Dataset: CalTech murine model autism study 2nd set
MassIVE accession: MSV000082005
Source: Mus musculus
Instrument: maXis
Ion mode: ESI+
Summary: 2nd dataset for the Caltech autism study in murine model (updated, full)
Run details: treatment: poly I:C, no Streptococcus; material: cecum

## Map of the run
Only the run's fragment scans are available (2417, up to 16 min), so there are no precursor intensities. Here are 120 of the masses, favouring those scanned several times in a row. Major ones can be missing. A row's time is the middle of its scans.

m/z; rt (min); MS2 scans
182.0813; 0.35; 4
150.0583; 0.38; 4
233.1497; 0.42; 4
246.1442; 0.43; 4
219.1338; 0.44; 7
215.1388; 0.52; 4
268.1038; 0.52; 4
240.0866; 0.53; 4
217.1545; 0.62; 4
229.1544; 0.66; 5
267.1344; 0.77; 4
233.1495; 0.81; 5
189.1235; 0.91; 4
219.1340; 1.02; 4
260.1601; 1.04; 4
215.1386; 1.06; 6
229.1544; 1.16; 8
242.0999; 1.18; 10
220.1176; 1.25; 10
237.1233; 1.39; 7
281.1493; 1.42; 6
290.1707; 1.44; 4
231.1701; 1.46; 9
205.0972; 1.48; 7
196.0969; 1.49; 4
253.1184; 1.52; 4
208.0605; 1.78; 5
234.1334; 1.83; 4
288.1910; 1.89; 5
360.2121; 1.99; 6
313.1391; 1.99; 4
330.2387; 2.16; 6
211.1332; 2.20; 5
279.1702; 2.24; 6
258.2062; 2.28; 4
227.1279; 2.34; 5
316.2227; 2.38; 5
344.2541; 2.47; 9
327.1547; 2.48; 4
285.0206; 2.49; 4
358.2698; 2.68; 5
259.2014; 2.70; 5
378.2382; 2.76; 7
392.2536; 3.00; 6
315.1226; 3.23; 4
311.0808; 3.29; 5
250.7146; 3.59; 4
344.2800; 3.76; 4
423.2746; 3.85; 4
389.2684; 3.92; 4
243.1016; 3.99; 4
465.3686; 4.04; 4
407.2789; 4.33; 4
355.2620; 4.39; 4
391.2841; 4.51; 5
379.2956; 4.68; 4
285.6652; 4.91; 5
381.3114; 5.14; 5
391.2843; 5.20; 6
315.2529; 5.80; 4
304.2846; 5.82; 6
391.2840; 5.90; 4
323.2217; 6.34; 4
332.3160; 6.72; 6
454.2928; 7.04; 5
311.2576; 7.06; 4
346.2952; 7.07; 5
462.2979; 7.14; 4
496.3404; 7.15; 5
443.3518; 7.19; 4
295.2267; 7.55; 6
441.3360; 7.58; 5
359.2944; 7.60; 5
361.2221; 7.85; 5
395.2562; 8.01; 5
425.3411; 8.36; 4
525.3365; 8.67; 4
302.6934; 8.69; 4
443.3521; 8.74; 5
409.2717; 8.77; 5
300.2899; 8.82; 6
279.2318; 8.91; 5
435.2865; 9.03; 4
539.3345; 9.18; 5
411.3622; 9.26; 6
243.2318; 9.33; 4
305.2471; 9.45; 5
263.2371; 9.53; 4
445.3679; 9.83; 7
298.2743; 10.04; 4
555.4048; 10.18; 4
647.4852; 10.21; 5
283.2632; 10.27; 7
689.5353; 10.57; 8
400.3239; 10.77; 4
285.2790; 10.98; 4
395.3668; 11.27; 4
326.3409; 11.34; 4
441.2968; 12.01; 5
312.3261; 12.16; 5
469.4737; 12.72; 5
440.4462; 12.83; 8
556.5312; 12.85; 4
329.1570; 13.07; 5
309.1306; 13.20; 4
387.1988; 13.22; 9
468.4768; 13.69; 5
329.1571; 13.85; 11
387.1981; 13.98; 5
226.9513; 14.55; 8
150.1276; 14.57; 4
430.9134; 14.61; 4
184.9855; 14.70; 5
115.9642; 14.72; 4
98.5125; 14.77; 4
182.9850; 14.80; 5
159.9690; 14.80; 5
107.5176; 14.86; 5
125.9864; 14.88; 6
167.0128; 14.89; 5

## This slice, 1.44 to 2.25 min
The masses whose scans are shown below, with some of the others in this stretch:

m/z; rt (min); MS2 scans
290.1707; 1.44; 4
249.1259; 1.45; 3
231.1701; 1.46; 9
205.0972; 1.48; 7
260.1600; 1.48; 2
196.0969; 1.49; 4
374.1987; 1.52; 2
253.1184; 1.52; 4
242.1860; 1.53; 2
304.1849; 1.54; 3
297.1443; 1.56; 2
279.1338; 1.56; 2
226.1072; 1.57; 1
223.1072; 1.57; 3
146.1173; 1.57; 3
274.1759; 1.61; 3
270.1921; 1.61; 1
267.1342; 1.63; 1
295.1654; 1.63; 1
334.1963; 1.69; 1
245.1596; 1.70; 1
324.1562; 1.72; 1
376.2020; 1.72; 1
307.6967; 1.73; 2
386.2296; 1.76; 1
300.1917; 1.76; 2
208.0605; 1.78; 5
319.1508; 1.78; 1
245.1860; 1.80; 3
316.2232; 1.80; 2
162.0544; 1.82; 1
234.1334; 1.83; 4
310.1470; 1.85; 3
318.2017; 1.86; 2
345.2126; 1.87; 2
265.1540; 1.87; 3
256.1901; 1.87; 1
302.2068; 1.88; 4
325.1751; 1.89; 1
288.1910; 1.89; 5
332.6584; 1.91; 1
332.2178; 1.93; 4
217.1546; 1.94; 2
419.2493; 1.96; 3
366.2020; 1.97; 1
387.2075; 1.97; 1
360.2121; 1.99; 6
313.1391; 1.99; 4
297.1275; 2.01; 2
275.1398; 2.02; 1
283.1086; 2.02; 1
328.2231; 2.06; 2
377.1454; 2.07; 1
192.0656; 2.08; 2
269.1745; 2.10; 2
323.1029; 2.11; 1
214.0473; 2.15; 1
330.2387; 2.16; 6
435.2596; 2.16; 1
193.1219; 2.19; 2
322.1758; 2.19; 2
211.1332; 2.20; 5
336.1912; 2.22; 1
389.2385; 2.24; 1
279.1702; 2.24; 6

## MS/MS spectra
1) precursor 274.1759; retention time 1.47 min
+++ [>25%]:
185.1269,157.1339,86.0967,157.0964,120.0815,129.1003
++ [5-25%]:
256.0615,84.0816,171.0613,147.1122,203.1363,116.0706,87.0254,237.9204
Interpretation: Small ions: 157.1339 C8H17N2O+, 116.0706 C5H10NO2+, 86.0967 C5H12N+. Possible markers: 86.0967 (leucine or isoleucine immonium).

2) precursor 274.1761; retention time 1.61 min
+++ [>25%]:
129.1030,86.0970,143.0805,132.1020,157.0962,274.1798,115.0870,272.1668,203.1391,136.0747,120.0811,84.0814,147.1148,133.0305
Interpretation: Small ions: 132.1020 C6H14NO2+, 115.0870 C5H11N2O+, 86.0970 C5H12N+, 84.0814 C5H10N+. Possible markers: 86.0970 (leucine or isoleucine immonium), 84.0814 (lysine or pipecolate immonium).

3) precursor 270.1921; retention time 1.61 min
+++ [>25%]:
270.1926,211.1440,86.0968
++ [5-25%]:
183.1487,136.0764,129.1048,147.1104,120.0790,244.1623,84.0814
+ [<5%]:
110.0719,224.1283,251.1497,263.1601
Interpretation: Ion formula probably C12H24N5O2+.
Peaks:
  m/z 270.1926 C12H24N5O2+ (precursor)
  m/z 211.1440 C11H19N2O2+ (CH5N3 lost)
  m/z 183.1487 C10H19N2O+ (C2H5N3O lost)
  m/z 136.0764 C8H10NO+ (C4H14N4O lost)
  m/z 110.0719 C5H8N3+ (C7H16N2O2 lost)
  m/z 86.0968 C5H12N+ (C7H12N4O2 lost)
  m/z 84.0814 C5H10N+ (C7H14N4O2 lost)
Structure candidates for C12H23N5O2 [M+H]+, most likely first:
  cyclo(L-Leu-Arg), CC(C)CC1NC(=O)C(CCCNC(=N)N)NC1=O (0.38)
  CCC(C)C1NC(=O)C(CCCNC(=N)N)NC1=O (in silico) (0.03)
  none of these (0.59)

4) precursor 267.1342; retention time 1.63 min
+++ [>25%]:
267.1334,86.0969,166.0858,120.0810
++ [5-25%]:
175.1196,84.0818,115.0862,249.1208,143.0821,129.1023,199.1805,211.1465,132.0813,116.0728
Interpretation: [M+H]+ of C13H18N2O4; a weak lead is H-Thr-Phe-OH, CC(O)C(N)C(=O)NC(Cc1ccccc1)C(=O)O or something close to it.
Peaks:
  m/z 267.1334 C13H19N2O4+ (precursor)
  m/z 166.0858 C9H12NO2+ (C4H7NO2 lost)
  m/z 143.0821 C6H11N2O2+ (C7H8O2 lost)
  m/z 132.0813 C9H10N+ (C4H9NO4 lost)
  m/z 129.1023 C6H13N2O+ (C7H6O3 lost)
  m/z 120.0810 C8H10N+ (C5H9NO4 lost)
  m/z 115.0862 C5H11N2O+ (C8H8O3 lost)
  m/z 86.0969 C5H12N+ (C8H7NO4 lost)
Structure candidates for C13H18N2O4 [M+H]+, most likely first:
  H-Thr-Phe-OH, CC(O)C(N)C(=O)NC(Cc1ccccc1)C(=O)O (0.22)
  COCC(N)C(=O)NC(Cc1ccccc1)C(=O)O (0.03)
  none of these (0.75)

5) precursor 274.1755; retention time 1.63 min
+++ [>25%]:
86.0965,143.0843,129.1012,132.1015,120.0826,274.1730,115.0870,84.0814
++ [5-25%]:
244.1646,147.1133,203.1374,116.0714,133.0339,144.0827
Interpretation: Neutral losses: CH2O to 244.1646. Small ions: 147.1133 C6H15N2O2+, 132.1015 C6H14NO2+, 115.0870 C5H11N2O+, 86.0965 C5H12N+. Possible markers: 86.0965 (leucine or isoleucine immonium).

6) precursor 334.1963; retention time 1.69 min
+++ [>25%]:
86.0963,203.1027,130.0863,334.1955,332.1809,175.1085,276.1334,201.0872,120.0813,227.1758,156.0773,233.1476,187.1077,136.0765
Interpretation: Small ions: 130.0863 C6H12NO2+, 120.0813 C8H10N+, 86.0963 C5H12N+. Possible markers: 120.0813 (phenylalanine immonium), 86.0963 (leucine or isoleucine immonium).

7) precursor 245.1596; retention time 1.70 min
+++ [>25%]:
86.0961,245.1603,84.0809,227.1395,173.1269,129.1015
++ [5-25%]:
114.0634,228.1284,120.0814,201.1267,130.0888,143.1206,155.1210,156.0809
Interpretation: The ion is C10H21N4O3+. This scan alone may not settle the call.

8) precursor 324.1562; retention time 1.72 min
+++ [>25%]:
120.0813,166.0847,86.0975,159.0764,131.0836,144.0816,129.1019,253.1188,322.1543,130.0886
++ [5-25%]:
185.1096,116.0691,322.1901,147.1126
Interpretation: Small ions: 159.0764 C6H11N2O3+, 147.1126 C6H15N2O2+, 129.1019 C6H13N2O+, 120.0813 C8H10N+. Possible markers: 120.0813 (phenylalanine immonium).

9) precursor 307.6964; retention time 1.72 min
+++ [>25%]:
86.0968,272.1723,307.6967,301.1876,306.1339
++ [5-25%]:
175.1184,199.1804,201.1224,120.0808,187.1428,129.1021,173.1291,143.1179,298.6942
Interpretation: Small ions: 86.0968 C5H12N+. Possible markers: 86.0968 (leucine or isoleucine immonium).

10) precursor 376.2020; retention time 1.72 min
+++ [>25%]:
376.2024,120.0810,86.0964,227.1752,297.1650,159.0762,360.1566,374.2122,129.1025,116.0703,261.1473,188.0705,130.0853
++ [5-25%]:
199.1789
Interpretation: Small ions: 159.0762 C6H11N2O3+, 129.1025 C6H13N2O+, 120.0810 C8H10N+, 116.0703 C5H10NO2+, 86.0964 C5H12N+. Possible markers: 120.0810 (phenylalanine immonium), 86.0964 (leucine or isoleucine immonium).

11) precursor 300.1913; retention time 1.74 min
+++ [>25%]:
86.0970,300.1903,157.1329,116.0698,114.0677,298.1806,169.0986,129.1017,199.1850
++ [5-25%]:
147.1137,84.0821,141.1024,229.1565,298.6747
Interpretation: Ion C14H26N3O4+, likely [M+H]+ of C14H25N3O4; structure open. This scan alone may not settle the call.
Peaks:
  m/z 300.1903 C14H26N3O4+ (precursor)
  m/z 229.1565 C14H19N3+•
  m/z 157.1329 C8H17N2O+ (C6H9NO3 lost)
  m/z 147.1137 C6H15N2O2+ (C8H11NO2 lost)
  m/z 141.1024 C7H13N2O+ (C7H13NO3 lost)
  m/z 129.1017 C6H13N2O+ (C8H13NO3 lost)
  m/z 116.0698 C5H10NO2+ (C9H16N2O2 lost)
  m/z 86.0970 C5H12N+

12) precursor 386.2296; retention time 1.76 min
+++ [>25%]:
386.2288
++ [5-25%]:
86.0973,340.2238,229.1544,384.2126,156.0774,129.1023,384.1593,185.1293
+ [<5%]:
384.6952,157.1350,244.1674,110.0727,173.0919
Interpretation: Neutral losses: CH2O2 to 340.2238. Small ions: 173.0919 C7H13N2O3+, 129.1023 C6H13N2O+.

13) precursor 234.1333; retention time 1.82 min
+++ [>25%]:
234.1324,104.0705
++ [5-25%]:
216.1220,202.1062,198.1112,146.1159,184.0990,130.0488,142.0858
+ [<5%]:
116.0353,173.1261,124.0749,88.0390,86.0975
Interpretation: [M+H]+ of C10H19NO5; best candidate, uncertain: Methyl pantothenate, COC(=O)CCNC(=O)C(O)C(C)(C)CO. Class: Carboxylic acids and derivatives. This scan alone may not settle the call.
Peaks:
  m/z 234.1324 C10H20NO5+ (precursor)
  m/z 216.1220 C10H18NO4+ (H2O lost)
  m/z 142.0858 C7H12NO2+ (C3H8O3 lost)
  m/z 124.0749 C7H10NO+
  m/z 104.0705 C4H10NO2+ (C6H10O3 lost)
  m/z 88.0390 C3H6NO2+ (C7H14O3 lost)
Structure candidates for C10H19NO5 [M+H]+, most likely first:
  Methyl pantothenate, COC(=O)CCNC(=O)C(O)C(C)(C)CO (0.62)
  none of these (0.38)

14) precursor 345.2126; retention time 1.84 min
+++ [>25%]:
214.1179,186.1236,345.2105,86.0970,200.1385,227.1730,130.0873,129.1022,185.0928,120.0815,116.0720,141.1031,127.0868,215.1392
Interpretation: Small ions: 129.1022 C6H13N2O+, 127.0868 C6H11N2O+.

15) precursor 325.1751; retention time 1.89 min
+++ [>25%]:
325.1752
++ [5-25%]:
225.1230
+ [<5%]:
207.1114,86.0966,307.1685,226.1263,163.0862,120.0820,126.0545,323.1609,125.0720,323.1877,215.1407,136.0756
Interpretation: Small ions: 136.0756 C8H10NO+, 86.0966 C5H12N+. Possible markers: 86.0966 (leucine or isoleucine immonium).

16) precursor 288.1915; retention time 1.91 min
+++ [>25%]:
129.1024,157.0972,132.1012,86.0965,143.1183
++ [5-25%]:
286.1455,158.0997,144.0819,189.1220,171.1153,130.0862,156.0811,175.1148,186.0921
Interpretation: Ion C13H26N3O4+, likely [M+H]+ of C13H25N3O4; structure open.
Peaks:
  m/z 157.0972 C7H13N2O2+ (C6H13NO2 lost)
  m/z 156.0811 C11H10N+
  m/z 143.1183 C7H15N2O+ (C6H11NO3 lost)
  m/z 132.1012 C6H14NO2+ (C7H12N2O2 lost)
  m/z 130.0862 C6H12NO2+ (C7H14N2O2 lost)
  m/z 129.1024 C6H13N2O+ (C7H13NO3 lost)
  m/z 86.0965 C5H12N+
Structure candidates for C13H25N3O4 [M+H]+, most likely first:
  Gly-Val-Leu, CC(C)CC(NC(=O)C(NC(=O)CN)C(C)C)C(=O)O (0.16)
  Gly-Leu-Val, CC(C)CC(NC(=O)CN)C(=O)NC(C(=O)O)C(C)C (0.11)
  Gly-Val-Ile, CCC(C)C(NC(=O)C(NC(=O)CN)C(C)C)C(=O)O (0.09)
  Gly-Ile-Val, CCC(C)C(NC(=O)CN)C(=O)NC(C(=O)O)C(C)C (0.07)
  none of these (0.57)

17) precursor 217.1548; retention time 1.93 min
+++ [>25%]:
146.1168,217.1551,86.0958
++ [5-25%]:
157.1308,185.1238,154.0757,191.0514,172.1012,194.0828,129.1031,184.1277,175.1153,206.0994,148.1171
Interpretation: Ion C10H21N2O3+, likely [M+H]+ of C10H20N2O3; structure open. Class: Carboxylic acids and derivatives.
Peaks:
  m/z 217.1551 C10H21N2O3+ (precursor)
  m/z 146.1168 C7H16NO2+ (C3H5NO lost)
  m/z 129.1031 C6H13N2O+ (C4H8O2 lost)
  m/z 86.0958 C5H12N+ (C5H9NO3 lost)
Structure candidates for C10H20N2O3 [M+H]+, most likely first:
  COC(=O)C(CC(C)C)NC(=O)C(C)N (in silico) (0.07)
  CCC(C)C(NC(=O)C(C)N)C(=O)OC (in silico) (0.05)
  none of these (0.88)

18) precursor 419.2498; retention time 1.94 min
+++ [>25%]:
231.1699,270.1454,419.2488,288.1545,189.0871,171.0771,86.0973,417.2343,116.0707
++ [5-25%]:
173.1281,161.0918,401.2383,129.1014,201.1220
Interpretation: Ion C18H35N4O7+, likely [M+H]+ of C18H34N4O7; structure open.
Peaks:
  m/z 419.2488 C18H35N4O7+ (precursor)
  m/z 401.2383 C18H33N4O6+ (H2O lost)
  m/z 288.1545 C12H22N3O5+ (C6H13NO2 lost)
  m/z 270.1454 C12H20N3O4+ (C6H15NO3 lost)
  m/z 231.1699 C11H23N2O3+ (C7H12N2O4 lost)
  m/z 189.0871 C7H13N2O4+
  m/z 173.1281 C8H17N2O2+
  m/z 171.0771 C7H11N2O3+
  m/z 161.0918 C6H13N2O3+
  m/z 129.1014 C6H13N2O+
  m/z 116.0707 C5H10NO2+
  m/z 86.0973 C5H12N+
Structure candidates for C18H34N4O7 [M+H]+, most likely first:
  CC(C)CC(NC(=O)C(NC(=O)C(NC(=O)C(N)CO)C(C)O)C(C)C)C(=O)O (0.13)
  none of these (0.87)

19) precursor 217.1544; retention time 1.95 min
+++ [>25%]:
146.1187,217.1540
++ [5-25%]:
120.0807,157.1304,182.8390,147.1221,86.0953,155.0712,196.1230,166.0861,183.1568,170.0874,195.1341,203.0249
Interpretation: Ion formula probably C10H21N2O3+.

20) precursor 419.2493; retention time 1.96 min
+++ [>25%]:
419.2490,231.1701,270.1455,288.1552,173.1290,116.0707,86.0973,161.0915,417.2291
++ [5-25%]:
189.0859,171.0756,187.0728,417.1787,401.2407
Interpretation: Ion C18H35N4O7+, likely [M+H]+ of C18H34N4O7; structure open.
Peaks:
  m/z 419.2490 C18H35N4O7+ (precursor)
  m/z 401.2407 C18H33N4O6+ (H2O lost)
  m/z 288.1552 C12H22N3O5+ (C6H13NO2 lost)
  m/z 270.1455 C12H20N3O4+ (C6H15NO3 lost)
  m/z 231.1701 C11H23N2O3+ (C7H12N2O4 lost)
  m/z 173.1290 C8H17N2O2+
  m/z 171.0756 C7H11N2O3+
  m/z 161.0915 C6H13N2O3+
  m/z 116.0707 C5H10NO2+
  m/z 86.0973 C5H12N+
Structure candidates for C18H34N4O7 [M+H]+, most likely first:
  CC(C)CC(NC(=O)C(NC(=O)C(NC(=O)C(N)CO)C(C)O)C(C)C)C(=O)O (0.13)
  none of these (0.87)

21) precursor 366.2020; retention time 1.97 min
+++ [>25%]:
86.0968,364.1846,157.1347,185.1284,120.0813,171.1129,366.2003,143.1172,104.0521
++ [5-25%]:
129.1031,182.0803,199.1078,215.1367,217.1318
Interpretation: Ion formula probably C18H28N3O5+.
Peaks:
  m/z 366.2003 C18H28N3O5+ (precursor)
  m/z 199.1078 C9H15N2O3+ (C9H13NO2 lost)
  m/z 185.1284 C9H17N2O2+ (C9H11NO3 lost)
  m/z 182.0803 C9H12NO3+ (C9H16N2O2 lost)
  m/z 171.1129 C8H15N2O2+ (C10H13NO3 lost)
  m/z 143.1172 C7H15N2O+
  m/z 129.1031 C6H13N2O+
  m/z 120.0813 C8H10N+
  m/z 86.0968 C5H12N+
Structure candidates for C18H27N3O5 [M+H]+, most likely first:
  Leu-Ala-Tyr, CC(C)CC(N)C(=O)NC(C)C(=O)NC(Cc1ccc(O)cc1)C(=O)O (0.14)
  Ile-Ala-Tyr, CCC(C)C(N)C(=O)NC(C)C(=O)NC(Cc1ccc(O)cc1)C(=O)O (0.07)
  Ala-Leu-Tyr, CC(C)CC(NC(=O)C(C)N)C(=O)NC(Cc1ccc(O)cc1)C(=O)O (0.06)
  Leu-Ser-Phe, CC(C)CC(N)C(=O)NC(CO)C(=O)NC(Cc1ccccc1)C(=O)O (0.06)
  Ala-Ile-Tyr, CCC(C)C(NC(=O)C(C)N)C(=O)NC(Cc1ccc(O)cc1)C(=O)O (0.05)
  none of these (0.62)

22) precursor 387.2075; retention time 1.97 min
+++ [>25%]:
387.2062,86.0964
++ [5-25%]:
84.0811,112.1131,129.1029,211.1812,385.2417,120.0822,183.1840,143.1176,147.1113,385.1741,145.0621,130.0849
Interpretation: Small ions: 143.1176 C7H15N2O+, 86.0964 C5H12N+, 84.0811 C5H10N+. Possible markers: 86.0964 (leucine or isoleucine immonium), 84.0811 (lysine or pipecolate immonium).

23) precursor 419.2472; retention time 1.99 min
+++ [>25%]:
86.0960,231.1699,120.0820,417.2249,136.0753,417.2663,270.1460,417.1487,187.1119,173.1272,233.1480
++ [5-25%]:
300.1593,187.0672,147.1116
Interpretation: Small ions: 136.0753 C8H10NO+, 86.0960 C5H12N+. Possible markers: 136.0753 (tyrosine immonium), 86.0960 (leucine or isoleucine immonium).

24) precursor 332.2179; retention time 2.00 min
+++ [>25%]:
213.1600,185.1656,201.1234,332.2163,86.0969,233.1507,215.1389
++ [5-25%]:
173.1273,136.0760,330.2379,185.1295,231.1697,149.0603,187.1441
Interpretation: Ion C15H30N3O5+, likely [M+H]+ of C15H29N3O5; structure open.
Peaks:
  m/z 332.2163 C15H30N3O5+ (precursor)
  m/z 231.1697 C11H23N2O3+ (C4H7NO2 lost)
  m/z 215.1389 C10H19N2O3+ (C5H11NO2 lost)
  m/z 213.1600 C11H21N2O2+ (C4H9NO3 lost)
  m/z 201.1234 C9H17N2O3+ (C6H13NO2 lost)
  m/z 187.1441 C9H19N2O2+ (C6H11NO3 lost)
  m/z 185.1656 C10H21N2O+ (C5H9NO4 lost)
  m/z 149.0603 C9H9O2+
  m/z 136.0760 C8H10NO+
  m/z 86.0969 C5H12N+

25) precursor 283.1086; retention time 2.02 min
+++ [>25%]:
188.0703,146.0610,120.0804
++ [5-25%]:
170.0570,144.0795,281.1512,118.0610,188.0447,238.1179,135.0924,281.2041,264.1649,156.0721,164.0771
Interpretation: The ion is C16H15N2O3+. This scan alone may not settle the call.

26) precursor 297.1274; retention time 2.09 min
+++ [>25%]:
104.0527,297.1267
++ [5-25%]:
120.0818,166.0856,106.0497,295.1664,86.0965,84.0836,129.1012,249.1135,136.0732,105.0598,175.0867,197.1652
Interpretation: Small ions: 106.0497 C3H8NO3+, 86.0965 C5H12N+. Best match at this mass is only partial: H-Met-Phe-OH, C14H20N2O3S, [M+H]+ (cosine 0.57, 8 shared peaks).

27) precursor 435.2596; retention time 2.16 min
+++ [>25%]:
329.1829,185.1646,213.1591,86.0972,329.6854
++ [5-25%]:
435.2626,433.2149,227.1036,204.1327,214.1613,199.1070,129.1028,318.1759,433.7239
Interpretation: Ion formula probably C22H35N4O5+. This spectrum alone may not be enough to confirm it.
Peaks:
  m/z 435.2626 C22H35N4O5+ (precursor)
  m/z 329.1829 C14H25N4O5+ (C8H10 lost)
  m/z 227.1036 C10H15N2O4+
  m/z 213.1591 C11H21N2O2+
  m/z 199.1070 C9H15N2O3+
  m/z 185.1646 C10H21N2O+
  m/z 129.1028 C6H13N2O+
  m/z 86.0972 C5H12N+

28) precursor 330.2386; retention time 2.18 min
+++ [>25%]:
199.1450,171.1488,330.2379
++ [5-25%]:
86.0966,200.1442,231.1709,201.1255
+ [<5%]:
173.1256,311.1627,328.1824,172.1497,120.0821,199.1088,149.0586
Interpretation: Ion C16H32N3O4+, likely [M+H]+ of C16H31N3O4; structure open.
Peaks:
  m/z 330.2379 C16H32N3O4+ (precursor)
  m/z 231.1709 C11H23N2O3+ (C5H9NO lost)
  m/z 200.1442 C14H18N+
  m/z 199.1450 C10H19N2O2+ (C6H13NO2 lost)
  m/z 171.1488 C9H19N2O+ (C7H13NO3 lost)
  m/z 86.0966 C5H12N+
Structure candidates for C16H31N3O4 [M+H]+, most likely first:
  Val-Val-Ile, CCC(C)C(NC(=O)C(NC(=O)C(N)C(C)C)C(C)C)C(=O)O (0.06)
  Val-Val-Leu, CC(C)CC(NC(=O)C(NC(=O)C(N)C(C)C)C(C)C)C(=O)O (0.05)
  none of these (0.89)

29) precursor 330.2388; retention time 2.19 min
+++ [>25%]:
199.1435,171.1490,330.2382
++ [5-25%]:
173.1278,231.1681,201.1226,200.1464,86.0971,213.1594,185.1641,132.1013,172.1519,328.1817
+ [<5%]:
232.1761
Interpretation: Ion C16H32N3O4+, likely [M+H]+ of C16H31N3O4; structure open.
Peaks:
  m/z 330.2382 C16H32N3O4+ (precursor)
  m/z 213.1594 C11H21N2O2+ (C5H11NO2 lost)
  m/z 201.1226 C9H17N2O3+ (C7H15NO lost)
  m/z 199.1435 C10H19N2O2+ (C6H13NO2 lost)
  m/z 185.1641 C10H21N2O+ (C6H11NO3 lost)
  m/z 173.1278 C8H17N2O2+ (C8H15NO2 lost)
  m/z 171.1490 C9H19N2O+ (C7H13NO3 lost)
  m/z 132.1013 C6H14NO2+ (C10H18N2O2 lost)
  m/z 86.0971 C5H12N+
Structure candidates for C16H31N3O4 [M+H]+, most likely first:
  Val-Val-Ile, CCC(C)C(NC(=O)C(NC(=O)C(N)C(C)C)C(C)C)C(=O)O (0.16)
  Val-Val-Leu, CC(C)CC(NC(=O)C(NC(=O)C(N)C(C)C)C(C)C)C(=O)O (0.12)
  none of these (0.72)

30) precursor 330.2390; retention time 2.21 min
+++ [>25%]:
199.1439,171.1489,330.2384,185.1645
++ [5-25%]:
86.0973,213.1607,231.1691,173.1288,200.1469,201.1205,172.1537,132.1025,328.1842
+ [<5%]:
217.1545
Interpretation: Ion C16H32N3O4+, likely [M+H]+ of C16H31N3O4; structure open.
Peaks:
  m/z 330.2384 C16H32N3O4+ (precursor)
  m/z 217.1545 C10H21N2O3+ (C6H11NO lost)
  m/z 213.1607 C11H21N2O2+ (C5H11NO2 lost)
  m/z 199.1439 C10H19N2O2+ (C6H13NO2 lost)
  m/z 185.1645 C10H21N2O+ (C6H11NO3 lost)
  m/z 173.1288 C8H17N2O2+ (C8H15NO2 lost)
  m/z 171.1489 C9H19N2O+ (C7H13NO3 lost)
  m/z 132.1025 C6H14NO2+ (C10H18N2O2 lost)
  m/z 86.0973 C5H12N+
Structure candidates for C16H31N3O4 [M+H]+, most likely first:
  Leu-Val-Val, CC(C)CC(N)C(=O)NC(C(=O)NC(C(=O)O)C(C)C)C(C)C (0.08)
  Ile-Val-Val, CCC(C)C(N)C(=O)NC(C(=O)NC(C(=O)O)C(C)C)C(C)C (0.04)
  none of these (0.88)

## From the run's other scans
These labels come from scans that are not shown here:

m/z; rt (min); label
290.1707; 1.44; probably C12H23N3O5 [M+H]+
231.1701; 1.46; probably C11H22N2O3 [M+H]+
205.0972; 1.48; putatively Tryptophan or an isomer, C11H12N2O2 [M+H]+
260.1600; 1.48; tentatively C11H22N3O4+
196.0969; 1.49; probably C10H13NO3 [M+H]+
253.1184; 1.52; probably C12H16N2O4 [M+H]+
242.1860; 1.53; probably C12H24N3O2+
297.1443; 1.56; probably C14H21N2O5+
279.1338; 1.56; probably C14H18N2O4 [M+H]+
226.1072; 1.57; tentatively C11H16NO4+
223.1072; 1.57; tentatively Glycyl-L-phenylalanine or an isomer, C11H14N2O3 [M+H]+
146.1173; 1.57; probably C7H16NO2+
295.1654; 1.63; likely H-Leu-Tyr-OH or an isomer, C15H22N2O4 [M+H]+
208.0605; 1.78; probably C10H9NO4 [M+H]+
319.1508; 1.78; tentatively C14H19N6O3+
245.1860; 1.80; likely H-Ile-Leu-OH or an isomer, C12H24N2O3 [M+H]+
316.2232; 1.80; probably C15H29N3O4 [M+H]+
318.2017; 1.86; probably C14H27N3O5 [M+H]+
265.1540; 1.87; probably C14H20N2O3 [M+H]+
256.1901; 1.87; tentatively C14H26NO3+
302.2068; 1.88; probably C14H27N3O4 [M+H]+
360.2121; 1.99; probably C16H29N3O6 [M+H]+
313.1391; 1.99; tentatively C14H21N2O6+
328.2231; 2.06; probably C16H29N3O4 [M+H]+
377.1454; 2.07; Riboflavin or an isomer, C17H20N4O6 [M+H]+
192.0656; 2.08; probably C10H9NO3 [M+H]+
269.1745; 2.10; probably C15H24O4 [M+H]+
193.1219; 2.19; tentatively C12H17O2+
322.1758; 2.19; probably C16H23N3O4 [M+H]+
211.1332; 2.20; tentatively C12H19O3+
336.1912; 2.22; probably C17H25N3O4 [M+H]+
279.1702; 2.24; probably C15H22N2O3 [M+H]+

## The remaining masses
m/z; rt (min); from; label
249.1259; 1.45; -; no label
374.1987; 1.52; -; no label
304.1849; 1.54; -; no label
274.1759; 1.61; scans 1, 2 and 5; no label
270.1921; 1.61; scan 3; tentatively C12H24N5O2+
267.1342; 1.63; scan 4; tentatively H-Thr-Phe-OH or an isomer, C13H18N2O4 [M+H]+
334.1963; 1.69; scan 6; no label
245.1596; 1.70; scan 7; probably C10H21N4O3+
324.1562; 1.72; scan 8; no label
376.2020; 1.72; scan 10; no label
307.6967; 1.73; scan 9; no label
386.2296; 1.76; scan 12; no label
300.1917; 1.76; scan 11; probably C14H25N3O4 [M+H]+
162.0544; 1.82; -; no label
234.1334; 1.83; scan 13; tentatively Methyl pantothenate, C10H19NO5 [M+H]+
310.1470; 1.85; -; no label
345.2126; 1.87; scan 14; no label
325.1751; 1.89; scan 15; no label
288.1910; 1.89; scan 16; probably C13H25N3O4 [M+H]+
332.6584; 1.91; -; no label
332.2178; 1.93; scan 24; probably C15H29N3O5 [M+H]+
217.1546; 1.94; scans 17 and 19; probably C10H20N2O3 [M+H]+
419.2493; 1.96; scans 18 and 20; probably C18H34N4O7 [M+H]+
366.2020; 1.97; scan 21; tentatively C18H28N3O5+
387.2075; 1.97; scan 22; no label
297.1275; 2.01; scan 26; no label
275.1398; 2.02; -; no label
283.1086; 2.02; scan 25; probably C16H15N2O3+
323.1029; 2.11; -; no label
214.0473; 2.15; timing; probably [M+Na]+ of the molecule that gives 192.0656 (C10H9NO3)
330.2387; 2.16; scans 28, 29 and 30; probably C16H31N3O4 [M+H]+
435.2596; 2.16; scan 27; tentatively C22H35N4O5+
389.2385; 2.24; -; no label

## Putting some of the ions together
- At 2.08 min, 2 masses probably come from one molecule, C10H9NO3: 192.0656 [M+H]+ and 214.0473 [M+Na]+.